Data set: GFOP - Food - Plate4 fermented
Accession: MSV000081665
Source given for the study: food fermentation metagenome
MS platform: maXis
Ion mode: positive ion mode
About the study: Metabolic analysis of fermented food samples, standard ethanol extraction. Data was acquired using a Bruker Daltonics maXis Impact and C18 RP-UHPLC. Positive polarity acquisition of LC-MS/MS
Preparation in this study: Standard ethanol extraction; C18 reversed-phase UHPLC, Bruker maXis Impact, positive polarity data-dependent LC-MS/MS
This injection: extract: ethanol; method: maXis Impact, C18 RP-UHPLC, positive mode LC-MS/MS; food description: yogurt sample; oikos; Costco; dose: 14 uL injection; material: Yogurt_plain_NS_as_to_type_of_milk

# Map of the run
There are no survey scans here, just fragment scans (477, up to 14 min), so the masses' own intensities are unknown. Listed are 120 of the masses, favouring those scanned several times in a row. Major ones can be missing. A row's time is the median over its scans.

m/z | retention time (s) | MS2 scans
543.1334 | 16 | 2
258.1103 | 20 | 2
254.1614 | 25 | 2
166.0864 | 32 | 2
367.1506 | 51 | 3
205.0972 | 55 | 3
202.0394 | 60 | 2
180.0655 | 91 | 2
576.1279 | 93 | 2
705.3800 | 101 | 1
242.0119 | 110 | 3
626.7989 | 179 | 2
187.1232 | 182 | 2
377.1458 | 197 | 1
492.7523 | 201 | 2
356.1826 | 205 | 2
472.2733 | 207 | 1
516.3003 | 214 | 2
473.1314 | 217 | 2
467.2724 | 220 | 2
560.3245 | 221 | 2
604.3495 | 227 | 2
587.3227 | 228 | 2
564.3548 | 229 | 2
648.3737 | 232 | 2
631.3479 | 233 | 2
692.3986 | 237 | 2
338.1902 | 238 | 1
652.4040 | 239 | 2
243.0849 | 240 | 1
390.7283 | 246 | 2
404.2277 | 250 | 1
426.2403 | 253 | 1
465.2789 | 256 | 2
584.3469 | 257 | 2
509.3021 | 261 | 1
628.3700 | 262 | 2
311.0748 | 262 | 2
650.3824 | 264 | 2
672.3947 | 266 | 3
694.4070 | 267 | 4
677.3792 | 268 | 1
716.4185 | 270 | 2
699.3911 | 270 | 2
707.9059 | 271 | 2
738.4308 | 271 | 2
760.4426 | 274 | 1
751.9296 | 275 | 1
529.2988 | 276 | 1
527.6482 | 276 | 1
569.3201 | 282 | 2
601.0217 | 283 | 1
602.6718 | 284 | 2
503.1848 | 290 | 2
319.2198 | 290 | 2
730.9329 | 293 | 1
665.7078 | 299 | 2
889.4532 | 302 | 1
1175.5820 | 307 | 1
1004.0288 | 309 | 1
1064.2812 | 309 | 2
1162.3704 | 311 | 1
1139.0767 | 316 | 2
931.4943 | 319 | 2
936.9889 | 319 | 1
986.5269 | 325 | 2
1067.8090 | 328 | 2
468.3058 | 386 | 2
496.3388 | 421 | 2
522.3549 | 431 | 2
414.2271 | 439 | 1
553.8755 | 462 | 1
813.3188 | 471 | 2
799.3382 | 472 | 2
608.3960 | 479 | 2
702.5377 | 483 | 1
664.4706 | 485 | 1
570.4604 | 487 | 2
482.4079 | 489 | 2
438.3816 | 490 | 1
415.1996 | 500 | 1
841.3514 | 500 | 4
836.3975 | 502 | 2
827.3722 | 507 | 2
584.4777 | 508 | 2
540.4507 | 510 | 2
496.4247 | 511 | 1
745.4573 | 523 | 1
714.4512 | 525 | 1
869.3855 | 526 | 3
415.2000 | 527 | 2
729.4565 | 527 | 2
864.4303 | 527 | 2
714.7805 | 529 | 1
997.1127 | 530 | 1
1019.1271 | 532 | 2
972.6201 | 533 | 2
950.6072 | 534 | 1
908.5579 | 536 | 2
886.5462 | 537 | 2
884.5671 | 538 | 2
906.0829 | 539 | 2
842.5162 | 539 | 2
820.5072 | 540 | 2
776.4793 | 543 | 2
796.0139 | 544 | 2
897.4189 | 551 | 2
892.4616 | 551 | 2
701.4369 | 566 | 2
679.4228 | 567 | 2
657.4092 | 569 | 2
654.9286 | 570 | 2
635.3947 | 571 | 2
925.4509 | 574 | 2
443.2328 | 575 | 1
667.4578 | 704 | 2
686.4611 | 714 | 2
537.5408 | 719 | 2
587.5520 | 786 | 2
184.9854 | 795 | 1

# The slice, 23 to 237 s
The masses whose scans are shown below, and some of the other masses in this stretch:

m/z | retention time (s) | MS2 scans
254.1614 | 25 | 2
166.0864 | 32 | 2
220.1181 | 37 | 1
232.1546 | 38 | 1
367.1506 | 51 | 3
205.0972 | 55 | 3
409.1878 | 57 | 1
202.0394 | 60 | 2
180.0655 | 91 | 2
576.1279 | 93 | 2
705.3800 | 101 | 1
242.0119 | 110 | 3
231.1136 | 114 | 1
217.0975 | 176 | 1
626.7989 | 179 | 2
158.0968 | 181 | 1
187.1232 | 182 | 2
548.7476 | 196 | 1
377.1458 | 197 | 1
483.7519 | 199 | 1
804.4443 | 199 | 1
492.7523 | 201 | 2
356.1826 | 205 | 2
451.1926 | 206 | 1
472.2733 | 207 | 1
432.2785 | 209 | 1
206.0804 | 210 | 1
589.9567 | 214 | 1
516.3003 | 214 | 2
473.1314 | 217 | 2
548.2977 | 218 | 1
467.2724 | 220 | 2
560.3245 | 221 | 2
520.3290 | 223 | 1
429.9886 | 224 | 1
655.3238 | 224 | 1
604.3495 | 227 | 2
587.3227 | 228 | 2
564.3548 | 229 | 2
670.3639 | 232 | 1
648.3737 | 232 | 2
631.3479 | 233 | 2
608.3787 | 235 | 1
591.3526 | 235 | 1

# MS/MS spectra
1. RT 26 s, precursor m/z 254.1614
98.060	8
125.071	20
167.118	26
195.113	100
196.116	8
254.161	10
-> [M+H]+ of C11H19N5O2; a weak lead is Verpacamide A, NC(N)=NCCCC1NC(=O)C2CCCN2C1=O or something close to it. Class: Carboxylic acids and derivatives.
Peak assignments:
- 254.161 = precursor
- 195.113 = C10H15N2O2+ loss of CH5N3
- 167.118 = C9H15N2O+ loss of C2H5N3O
- 125.071 = C6H9N2O+ loss of C5H11N3O
- 98.060 = C5H8NO+ loss of C6H12N4O

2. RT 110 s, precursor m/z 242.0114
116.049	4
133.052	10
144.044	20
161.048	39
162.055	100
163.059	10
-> Ion C9H8NO5S+, likely [M+H]+ of C9H7NO5S; structure open.
Peak assignments:
- 162.055 = C9H8NO2+ loss of SO3
- 144.044 = C9H6NO+ loss of H2O4S
- 116.049 = C8H6N+ loss of CH2O5S
Structure candidates for C9H7NO5S [M+H]+, most likely first:
- (2-oxo-1H-quinolin-8-yl) hydrogen sulfate, O=c1ccc2cccc(OS(=O)(=O)O)c2[nH]1 0.24
- (8-hydroxyquinolin-5-yl) hydrogen sulfate, O=S(=O)(O)Oc1ccc(O)c2ncccc12 0.10
- 2,8-Quinolinediol 2-sulfate, O=S(=O)(O)Oc1ccc2cccc(O)c2n1 0.03
- other 0.63

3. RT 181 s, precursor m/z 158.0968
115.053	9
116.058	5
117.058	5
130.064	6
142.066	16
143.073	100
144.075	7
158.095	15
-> The ion is C11H12N+. May be an in-source fragment.
Peak assignments:
- 158.095 = precursor
- 142.066 = C10H8N+ loss of CH4
- 130.064 = C9H8N+ loss of C2H4
- 115.053 = C9H7+ loss of C2H5N

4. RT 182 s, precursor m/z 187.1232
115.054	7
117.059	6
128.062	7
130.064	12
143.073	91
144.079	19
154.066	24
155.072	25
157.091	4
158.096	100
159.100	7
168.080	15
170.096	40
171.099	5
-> [M+H]+ of C12H14N2; best candidate, uncertain: Tetrahydroharman, CC1NCCc2c1[nH]c1ccccc21.
Peak assignments:
- 170.096 = C12H12N+ loss of NH3
- 158.096 = C11H12N+ loss of CH3N
- 115.054 = C9H7+ loss of C3H8N2
Structure candidates for C12H14N2 [M+H]+, most likely first:
- Tetrahydroharman, CC1NCCc2c1[nH]c1ccccc21 0.63
- 1-methyl-2,3,4,5-tetrahydro-1H-pyrido[4,3-b]indole, CC1NCCc2[nH]c3ccccc3c21 0.06
- other 0.31

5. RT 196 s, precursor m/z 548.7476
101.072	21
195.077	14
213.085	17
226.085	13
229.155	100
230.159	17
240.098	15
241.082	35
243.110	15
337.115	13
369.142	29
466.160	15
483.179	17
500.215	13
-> Low-mass fragments fit 101.072 C4H9N2O+. No confident formula. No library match.

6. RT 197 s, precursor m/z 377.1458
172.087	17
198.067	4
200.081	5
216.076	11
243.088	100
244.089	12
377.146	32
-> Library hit: Riboflavin; C17H20N4O6; [M+H]+; c1(C)cc2nc3c(=O)[nH]c(=O)nc-3n(CC(O)C(O)C(O)CO)c2cc1C.
Peak assignments:
- 377.146 = precursor
- 200.081 = C11H10N3O+ loss of C6H11NO5
- 198.067 = C11H8N3O+ loss of C6H13NO5
- 172.087 = C10H10N3+

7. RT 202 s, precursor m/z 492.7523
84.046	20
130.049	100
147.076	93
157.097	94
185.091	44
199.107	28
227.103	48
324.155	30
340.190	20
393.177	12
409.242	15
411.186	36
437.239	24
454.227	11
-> No confident formula. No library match.

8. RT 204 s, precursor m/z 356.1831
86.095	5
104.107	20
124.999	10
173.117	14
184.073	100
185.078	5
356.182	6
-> Likely the lipid LPC 6:0 (C14H30NO7P, [M+H]+).
Peak assignments:
- 356.182 = precursor
- 184.073 = C5H15NO4P+ loss of C9H16O3
- 173.117 = C9H17O3+ loss of C5H14NO4P
- 124.999 = C2H6O4P+
- 104.107 = C5H14NO+
- 86.095 = C5H12N+

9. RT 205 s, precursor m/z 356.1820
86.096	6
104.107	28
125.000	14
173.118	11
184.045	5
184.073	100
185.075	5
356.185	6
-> Likely the lipid LPC 6:0 (C14H30NO7P, [M+H]+).
Peak assignments:
- 356.185 = precursor
- 184.073 = C5H15NO4P+ loss of C9H16O3
- 173.118 = C9H17O3+ loss of C5H14NO4P
- 125.000 = C2H6O4P+
- 104.107 = C5H14NO+
- 86.096 = C5H12N+

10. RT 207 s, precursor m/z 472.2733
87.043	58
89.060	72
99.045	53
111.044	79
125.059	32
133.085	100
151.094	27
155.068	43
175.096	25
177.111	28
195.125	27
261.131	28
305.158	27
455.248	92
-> The ion is C20H42NO11+.
Peak assignments:
- 455.248 = C20H39O11+ loss of NH3
- 175.096 = C8H15O4+
- 133.085 = C6H13O3+
- 125.059 = C7H9O2+
- 111.044 = C6H7O2+
- 99.045 = C5H7O2+
- 89.060 = C4H9O2+
- 87.043 = C4H7O2+

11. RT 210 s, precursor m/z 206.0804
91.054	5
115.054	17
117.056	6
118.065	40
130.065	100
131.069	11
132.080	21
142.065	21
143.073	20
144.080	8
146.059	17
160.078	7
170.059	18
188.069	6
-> [M+H]+ of Indolelactic acid (C11H11NO3); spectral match. O=C(O)C(O)Cc1c[nH]c2ccccc12.
Peak assignments:
- 170.059 = C11H8NO+ loss of 2 H2O
- 146.059 = C9H8NO+ loss of C2H4O2
- 144.080 = C10H10N+ loss of CH2O3
- 142.065 = C10H8N+ loss of CH2O2 + H2O
- 132.080 = C9H10N+ loss of C2H2O3
- 130.065 = C9H8N+ indolylmethyl (quinolinium)
- 118.065 = C8H8N+ loss of C3H4O3
- 115.054 = C9H7+ loss of C2H5NO3
- 91.054 = C7H7+ loss of C4H5NO3

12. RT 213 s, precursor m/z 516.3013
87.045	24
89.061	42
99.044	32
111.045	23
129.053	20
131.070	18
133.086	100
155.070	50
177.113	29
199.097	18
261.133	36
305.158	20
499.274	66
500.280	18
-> Ion C22H46NO12+, likely [M+NH4]+ of C22H42O12; structure open.
Peak assignments:
- 499.274 = C22H43O12+ loss of NH3
- 261.133 = C12H21O6+
- 199.097 = C10H15O4+
- 155.070 = C8H11O3+
- 133.086 = C6H13O3+
- 131.070 = C6H11O3+
- 111.045 = C6H7O2+
- 99.044 = C5H7O2+
- 89.061 = C4H9O2+
- 87.045 = C4H7O2+
Structure candidates for C22H42O12 [M+NH4]+, most likely first:
- OCCOCCOCCOCCOC1COC2C(OCCOCCOCCOCCO)COC12 0.35
- O=C(CCCCC(=O)OCCOCCOCCOCCO)OCCOCCOCCOCCO 0.16
- other 0.49

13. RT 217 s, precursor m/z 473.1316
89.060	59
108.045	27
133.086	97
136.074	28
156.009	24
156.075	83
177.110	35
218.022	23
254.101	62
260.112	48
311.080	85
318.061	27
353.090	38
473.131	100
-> Best ion formula, uncertain: C18H25N4O9S+. A better scan would help confirm this.
Peak assignments:
- 473.131 = precursor
- 311.080 = C12H15N4O4S+ loss of C6H10O5
- 133.086 = C6H13O3+
- 108.045 = C6H6NO+
- 89.060 = C4H9O2+

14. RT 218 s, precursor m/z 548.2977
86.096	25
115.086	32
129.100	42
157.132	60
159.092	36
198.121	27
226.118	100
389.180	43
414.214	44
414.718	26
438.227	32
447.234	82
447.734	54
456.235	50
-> Low-mass fragments fit 115.086 C5H11N2O+, 86.096 C5H12N+. No confident formula. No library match.

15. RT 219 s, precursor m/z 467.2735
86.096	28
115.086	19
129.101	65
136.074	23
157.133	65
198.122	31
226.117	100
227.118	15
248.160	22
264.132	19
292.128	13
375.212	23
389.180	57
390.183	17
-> Low-mass fragments fit 115.086 C5H11N2O+, 86.096 C5H12N+. No confident formula. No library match.

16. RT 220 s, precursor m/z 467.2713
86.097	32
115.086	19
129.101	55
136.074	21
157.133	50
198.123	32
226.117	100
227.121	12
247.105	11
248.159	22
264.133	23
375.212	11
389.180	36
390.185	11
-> Low-mass fragments fit 115.086 C5H11N2O+, 86.097 C5H12N+. No confident formula. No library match.

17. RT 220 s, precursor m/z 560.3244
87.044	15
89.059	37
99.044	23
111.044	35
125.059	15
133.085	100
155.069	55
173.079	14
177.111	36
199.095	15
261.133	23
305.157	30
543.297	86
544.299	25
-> Ion C24H50NO13+, likely [M+NH4]+ of C24H46O13; structure open.
Peak assignments:
- 543.297 = C24H47O13+ loss of NH3
- 261.133 = C12H21O6+
- 199.095 = C10H15O4+
- 155.069 = C8H11O3+
- 133.085 = C6H13O3+
- 125.059 = C7H9O2+
- 111.044 = C6H7O2+
- 99.044 = C5H7O2+
- 89.059 = C4H9O2+
- 87.044 = C4H7O2+

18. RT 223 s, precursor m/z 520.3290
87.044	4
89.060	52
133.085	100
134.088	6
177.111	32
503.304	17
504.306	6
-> Neutral formula C22H46O12 ([M+NH4]+); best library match undecaethylene glycol, SMILES OCCOCCOCCOCCOCCOCCOCCOCCOCCOCCOCCO.
Peak assignments:
- 503.304 = C22H47O12+ loss of NH3
- 133.085 = C6H13O3+
- 89.060 = C4H9O2+
- 87.044 = C4H7O2+

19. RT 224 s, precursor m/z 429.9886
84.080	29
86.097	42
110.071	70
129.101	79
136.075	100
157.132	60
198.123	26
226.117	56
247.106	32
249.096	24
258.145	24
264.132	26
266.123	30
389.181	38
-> Low-mass fragments fit 86.097 C5H12N+, 84.080 C5H10N+. No confident formula. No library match.

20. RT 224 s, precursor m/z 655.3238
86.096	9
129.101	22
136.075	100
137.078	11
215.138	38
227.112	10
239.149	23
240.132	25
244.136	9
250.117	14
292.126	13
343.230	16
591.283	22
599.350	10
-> Low-mass fragments fit 86.096 C5H12N+. No confident formula. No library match.

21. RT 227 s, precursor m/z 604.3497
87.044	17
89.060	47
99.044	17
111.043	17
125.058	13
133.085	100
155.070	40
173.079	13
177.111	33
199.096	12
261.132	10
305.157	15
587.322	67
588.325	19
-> Ion C26H54NO14+, likely [M+NH4]+ of C26H50O14; structure open. A better scan would help confirm this.
Peak assignments:
- 587.322 = C26H51O14+ loss of NH3
- 305.157 = C14H25O7+
- 261.132 = C12H21O6+
- 199.096 = C10H15O4+
- 155.070 = C8H11O3+
- 133.085 = C6H13O3+
- 125.058 = C7H9O2+
- 111.043 = C6H7O2+
- 99.044 = C5H7O2+
- 89.060 = C4H9O2+
- 87.044 = C4H7O2+

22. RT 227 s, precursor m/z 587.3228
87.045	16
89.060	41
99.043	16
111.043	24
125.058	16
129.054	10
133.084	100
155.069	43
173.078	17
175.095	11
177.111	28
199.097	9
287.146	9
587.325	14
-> Elutes with scan 21, and together they fit one molecule, C26H50O14, as [M+NH4]+ there and [M+H]+ here. The ion is then C26H51O14+.
Peak assignments:
- 587.325 = precursor
- 199.097 = C10H15O4+
- 175.095 = C8H15O4+
- 155.069 = C8H11O3+
- 129.054 = C6H9O3+
- 125.058 = C7H9O2+
- 111.043 = C6H7O2+
- 99.043 = C5H7O2+
- 89.060 = C4H9O2+
- 87.045 = C4H7O2+

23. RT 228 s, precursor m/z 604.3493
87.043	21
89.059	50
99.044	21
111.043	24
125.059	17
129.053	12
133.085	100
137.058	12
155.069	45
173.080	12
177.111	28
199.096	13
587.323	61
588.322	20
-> The ion is C26H54NO14+. A better scan would help confirm this.
Peak assignments:
- 588.322 = C25H50NO14+ loss of CH4
- 587.323 = C26H51O14+ loss of NH3
- 199.096 = C10H15O4+
- 173.080 = C8H13O4+
- 133.085 = C6H13O3+
- 125.059 = C7H9O2+
- 111.043 = C6H7O2+
- 99.044 = C5H7O2+
- 89.059 = C4H9O2+
- 87.043 = C4H7O2+

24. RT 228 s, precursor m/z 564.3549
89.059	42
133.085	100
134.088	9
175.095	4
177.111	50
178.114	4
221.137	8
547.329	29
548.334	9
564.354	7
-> C24H50O13, seen as [M+NH4]+. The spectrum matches dodecaethylene glycol, OCCOCCOCCOCCOCCOCCOCCOCCOCCOCCOCCOCCO (MSI level 2). (Organic oxygen compounds > Organooxygen compounds).
Peak assignments:
- 564.354 = precursor
- 547.329 = C24H51O13+ loss of NH3
- 221.137 = C10H21O5+
- 175.095 = C8H15O4+
- 133.085 = C6H13O3+
- 89.059 = C4H9O2+

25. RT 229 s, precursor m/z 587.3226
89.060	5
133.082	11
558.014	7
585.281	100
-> Comes out with scan 21, and together they fit one molecule, C26H50O14, as [M+NH4]+ there and [M+H]+ here. That would make the ion C26H51O14+.

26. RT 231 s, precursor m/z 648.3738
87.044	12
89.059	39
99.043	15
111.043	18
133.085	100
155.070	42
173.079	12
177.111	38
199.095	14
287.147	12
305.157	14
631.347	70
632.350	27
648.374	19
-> Neutral losses: NH3 to 631.347. Low-mass fragments fit 89.059 C4H9O2+, 87.044 C4H7O2+. No confident formula. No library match.

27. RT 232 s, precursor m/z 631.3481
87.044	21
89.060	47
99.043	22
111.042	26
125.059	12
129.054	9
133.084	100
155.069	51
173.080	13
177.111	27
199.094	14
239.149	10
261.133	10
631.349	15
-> Ion C28H55O15+, likely [M+H]+ of C28H54O15; structure open.
Peak assignments:
- 631.349 = precursor
- 261.133 = C12H21O6+
- 239.149 = C10H23O6+
- 173.080 = C8H13O4+
- 155.069 = C8H11O3+
- 129.054 = C6H9O3+
- 125.059 = C7H9O2+
- 99.043 = C5H7O2+
- 89.060 = C4H9O2+
- 87.044 = C4H7O2+
Structure candidates for C28H54O15 [M+H]+, most likely first:
- OCCOCCOCCOCCOCCOCCOC1COC2C(OCCOCCOCCOCCOCCO)COC12 (in silico) 0.05
- O=C(O)CCCCC(=O)OCCOCCOCCOCCOCCOCCOCCOCCOCCOCCOCCO 0.04
- O=C(CCCCC(=O)OCCOCCOCCOCCOCCOCCO)OCCOCCOCCOCCOCCO (in silico) 0.03
- other 0.88

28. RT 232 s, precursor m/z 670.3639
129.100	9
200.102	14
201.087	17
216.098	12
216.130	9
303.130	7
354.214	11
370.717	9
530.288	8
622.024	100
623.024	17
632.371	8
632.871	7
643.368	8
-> The ion is C28H57NNaO15+. This ion alone may not settle the call.

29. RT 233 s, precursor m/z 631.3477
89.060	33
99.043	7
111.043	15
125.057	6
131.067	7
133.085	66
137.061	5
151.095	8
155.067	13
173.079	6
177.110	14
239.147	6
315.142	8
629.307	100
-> Best ion formula, uncertain: C28H55O15+. A better scan would help confirm this.

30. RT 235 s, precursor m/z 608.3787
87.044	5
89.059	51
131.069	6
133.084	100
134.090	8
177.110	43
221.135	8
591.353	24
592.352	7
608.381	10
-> Neutral losses: NH3 to 591.353. Low-mass fragments fit 89.059 C4H9O2+. No confident formula. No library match.

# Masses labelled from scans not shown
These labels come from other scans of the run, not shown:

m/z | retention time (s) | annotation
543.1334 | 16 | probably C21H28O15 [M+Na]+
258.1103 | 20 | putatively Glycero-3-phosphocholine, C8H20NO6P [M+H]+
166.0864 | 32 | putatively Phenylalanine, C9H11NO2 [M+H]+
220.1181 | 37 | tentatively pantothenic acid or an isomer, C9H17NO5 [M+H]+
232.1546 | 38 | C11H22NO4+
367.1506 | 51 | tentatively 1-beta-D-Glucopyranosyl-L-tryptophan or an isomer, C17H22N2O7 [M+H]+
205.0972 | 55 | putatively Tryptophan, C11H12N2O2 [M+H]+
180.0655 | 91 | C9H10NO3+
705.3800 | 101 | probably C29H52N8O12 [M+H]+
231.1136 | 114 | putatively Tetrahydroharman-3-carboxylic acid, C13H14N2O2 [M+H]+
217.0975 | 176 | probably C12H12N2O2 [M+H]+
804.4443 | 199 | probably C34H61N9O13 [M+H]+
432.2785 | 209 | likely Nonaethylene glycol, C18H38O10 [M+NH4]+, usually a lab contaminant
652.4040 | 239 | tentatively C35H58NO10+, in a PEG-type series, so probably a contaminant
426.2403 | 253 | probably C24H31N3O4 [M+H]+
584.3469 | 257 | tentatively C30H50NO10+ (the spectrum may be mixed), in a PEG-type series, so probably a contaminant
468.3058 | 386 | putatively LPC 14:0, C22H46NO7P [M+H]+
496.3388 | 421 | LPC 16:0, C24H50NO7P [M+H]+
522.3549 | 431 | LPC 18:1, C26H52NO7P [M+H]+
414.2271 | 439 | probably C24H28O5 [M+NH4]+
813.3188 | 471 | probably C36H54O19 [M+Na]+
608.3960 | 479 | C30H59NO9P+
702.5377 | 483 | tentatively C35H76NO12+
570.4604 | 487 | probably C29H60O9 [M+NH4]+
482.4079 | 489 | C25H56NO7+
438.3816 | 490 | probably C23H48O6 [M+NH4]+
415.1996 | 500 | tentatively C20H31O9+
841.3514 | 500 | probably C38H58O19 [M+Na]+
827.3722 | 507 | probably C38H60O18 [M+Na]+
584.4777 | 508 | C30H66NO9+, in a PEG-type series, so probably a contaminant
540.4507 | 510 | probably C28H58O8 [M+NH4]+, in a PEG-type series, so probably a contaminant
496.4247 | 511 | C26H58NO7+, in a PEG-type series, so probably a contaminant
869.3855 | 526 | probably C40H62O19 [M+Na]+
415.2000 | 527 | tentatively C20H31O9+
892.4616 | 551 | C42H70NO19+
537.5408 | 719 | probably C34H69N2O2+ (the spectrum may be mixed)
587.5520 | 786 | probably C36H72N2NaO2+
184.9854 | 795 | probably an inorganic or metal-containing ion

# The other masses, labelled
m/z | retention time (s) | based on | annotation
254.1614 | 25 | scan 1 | tentatively Verpacamide A or an isomer, C11H19N5O2 [M+H]+
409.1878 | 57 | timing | probably [2M+H]+ of the molecule that gives 205.0972 (putatively Tryptophan)
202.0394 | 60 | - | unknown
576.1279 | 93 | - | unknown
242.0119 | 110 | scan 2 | probably C9H7NO5S [M+H]+
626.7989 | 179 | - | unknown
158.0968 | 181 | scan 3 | C11H12N+
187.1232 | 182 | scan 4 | tentatively Tetrahydroharman, C12H14N2 [M+H]+
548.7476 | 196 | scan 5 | unknown
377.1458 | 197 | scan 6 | putatively Riboflavin, C17H20N4O6 [M+H]+
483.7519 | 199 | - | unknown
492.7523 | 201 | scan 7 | unknown
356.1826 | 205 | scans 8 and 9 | likely LPC 6:0, C14H30NO7P [M+H]+
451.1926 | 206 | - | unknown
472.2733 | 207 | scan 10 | C20H42NO11+, in a PEG-type series, so probably a contaminant
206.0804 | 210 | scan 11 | putatively Indolelactic acid, C11H11NO3 [M+H]+
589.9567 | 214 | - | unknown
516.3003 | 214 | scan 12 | probably C22H42O12 [M+NH4]+, in a PEG-type series, so probably a contaminant
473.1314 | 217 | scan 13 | tentatively C18H25N4O9S+
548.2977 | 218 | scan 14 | unknown
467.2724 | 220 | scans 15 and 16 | unknown
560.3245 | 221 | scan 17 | probably C24H46O13 [M+NH4]+, in a PEG-type series, so probably a contaminant
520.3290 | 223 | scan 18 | putatively undecaethylene glycol, C22H46O12 [M+NH4]+, usually a lab contaminant
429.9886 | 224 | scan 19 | unknown
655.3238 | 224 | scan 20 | unknown
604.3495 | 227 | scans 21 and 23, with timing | probably [M+NH4]+ of the molecule that gives 587.3227 (C26H50O14)
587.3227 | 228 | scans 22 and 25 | probably C26H50O14 [M+H]+
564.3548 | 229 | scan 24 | putatively dodecaethylene glycol, C24H50O13 [M+NH4]+, usually a lab contaminant
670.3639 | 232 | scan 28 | probably C28H57NNaO15+
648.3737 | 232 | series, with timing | probably [M+NH4]+ of the molecule that gives 631.3479 (C28H54O15)
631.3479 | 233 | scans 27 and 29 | probably C28H54O15 [M+H]+
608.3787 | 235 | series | likely an ethoxylated polymer, one of a series with steps of C2H4O
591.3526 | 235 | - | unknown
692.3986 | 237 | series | likely an ethoxylated polymer, one of a series with steps of C2H4O
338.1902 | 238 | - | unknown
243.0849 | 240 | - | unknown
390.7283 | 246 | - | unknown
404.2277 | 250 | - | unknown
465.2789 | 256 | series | likely an ethoxylated polymer, one of a series with steps of C2H4O
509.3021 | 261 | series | likely an ethoxylated polymer, one of a series with steps of C2H4O
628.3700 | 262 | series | likely an ethoxylated polymer, one of a series with steps of C2H4O
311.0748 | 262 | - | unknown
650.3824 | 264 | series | likely an ethoxylated polymer, one of a series with steps of C2H4O
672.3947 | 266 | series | likely an ethoxylated polymer, one of a series with steps of C2H4O
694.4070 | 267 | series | likely an ethoxylated polymer, one of a series with steps of C2H4O
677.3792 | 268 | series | likely an ethoxylated polymer, one of a series with steps of C2H4O
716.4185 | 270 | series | likely an ethoxylated polymer, one of a series with steps of C2H4O
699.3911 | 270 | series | likely an ethoxylated polymer, one of a series with steps of C2H4O
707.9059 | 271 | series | likely an ethoxylated polymer, one of a series with steps of C2H4O
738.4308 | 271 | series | likely an ethoxylated polymer, one of a series with steps of C2H4O
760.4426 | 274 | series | likely an ethoxylated polymer, one of a series with steps of C2H4O
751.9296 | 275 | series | likely an ethoxylated polymer, one of a series with steps of C2H4O
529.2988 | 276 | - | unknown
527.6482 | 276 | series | likely an ethoxylated polymer, one of a series with steps of C2H4O
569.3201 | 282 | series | likely an ethoxylated polymer, one of a series with steps of C2H4O
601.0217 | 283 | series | likely an ethoxylated polymer, one of a series with steps of C2H4O
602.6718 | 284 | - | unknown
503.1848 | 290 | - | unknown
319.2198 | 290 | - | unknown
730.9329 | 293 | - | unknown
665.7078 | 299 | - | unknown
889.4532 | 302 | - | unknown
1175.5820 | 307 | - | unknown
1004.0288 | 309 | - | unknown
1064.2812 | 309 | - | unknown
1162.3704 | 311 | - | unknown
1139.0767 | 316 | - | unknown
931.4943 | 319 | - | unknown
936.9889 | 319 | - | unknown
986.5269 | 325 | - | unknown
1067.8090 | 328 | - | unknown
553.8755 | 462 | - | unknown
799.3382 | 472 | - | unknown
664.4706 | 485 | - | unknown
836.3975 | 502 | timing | probably [M+NH4]+ of the molecule that gives 841.3514 (C38H58O19)
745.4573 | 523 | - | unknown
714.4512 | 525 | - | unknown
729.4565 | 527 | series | likely an ethoxylated polymer, one of a series with steps of C2H4O
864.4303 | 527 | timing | probably [M+NH4]+ of the molecule that gives 869.3855 (C40H62O19)
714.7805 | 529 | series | likely an ethoxylated polymer, one of a series with steps of C2H4O
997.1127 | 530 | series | likely an ethoxylated polymer, one of a series with steps of C2H4O
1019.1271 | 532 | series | likely an ethoxylated polymer, one of a series with steps of C2H4O
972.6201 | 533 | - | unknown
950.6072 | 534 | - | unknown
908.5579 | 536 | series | likely an ethoxylated polymer, one of a series with steps of C2H4O
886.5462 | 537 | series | likely an ethoxylated polymer, one of a series with steps of C2H4O
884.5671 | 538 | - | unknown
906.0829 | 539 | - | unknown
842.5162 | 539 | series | likely an ethoxylated polymer, one of a series with steps of C2H4O
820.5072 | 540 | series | likely an ethoxylated polymer, one of a series with steps of C2H4O
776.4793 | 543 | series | likely an ethoxylated polymer, one of a series with steps of C2H4O
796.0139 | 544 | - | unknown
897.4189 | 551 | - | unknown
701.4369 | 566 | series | likely an ethoxylated polymer, one of a series with steps of C2H4O
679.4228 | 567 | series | likely an ethoxylated polymer, one of a series with steps of C2H4O
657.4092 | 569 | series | likely an ethoxylated polymer, one of a series with steps of C2H4O
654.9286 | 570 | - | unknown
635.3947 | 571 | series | likely an ethoxylated polymer, one of a series with steps of C2H4O
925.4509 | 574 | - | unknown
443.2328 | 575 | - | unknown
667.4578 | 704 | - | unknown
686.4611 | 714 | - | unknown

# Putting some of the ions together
- At 55 s, 2 masses probably come from one molecule, putatively Tryptophan (C11H12N2O2): 205.0972 [M+H]+ and 409.1878 [2M+H]+.
- At 228 s, 2 masses probably come from one molecule, C26H50O14: 587.3227 [M+H]+ and 604.3495 [M+NH4]+.
- At 233 s, 2 masses probably come from one molecule, C28H54O15: 631.3479 [M+H]+ and 648.3737 [M+NH4]+.
- At 500 s, 2 masses probably come from one molecule, C38H58O19: 841.3514 [M+Na]+ and 836.3975 [M+NH4]+.
- At 526 s, 2 masses probably come from one molecule, C40H62O19: 869.3855 [M+Na]+ and 864.4303 [M+NH4]+.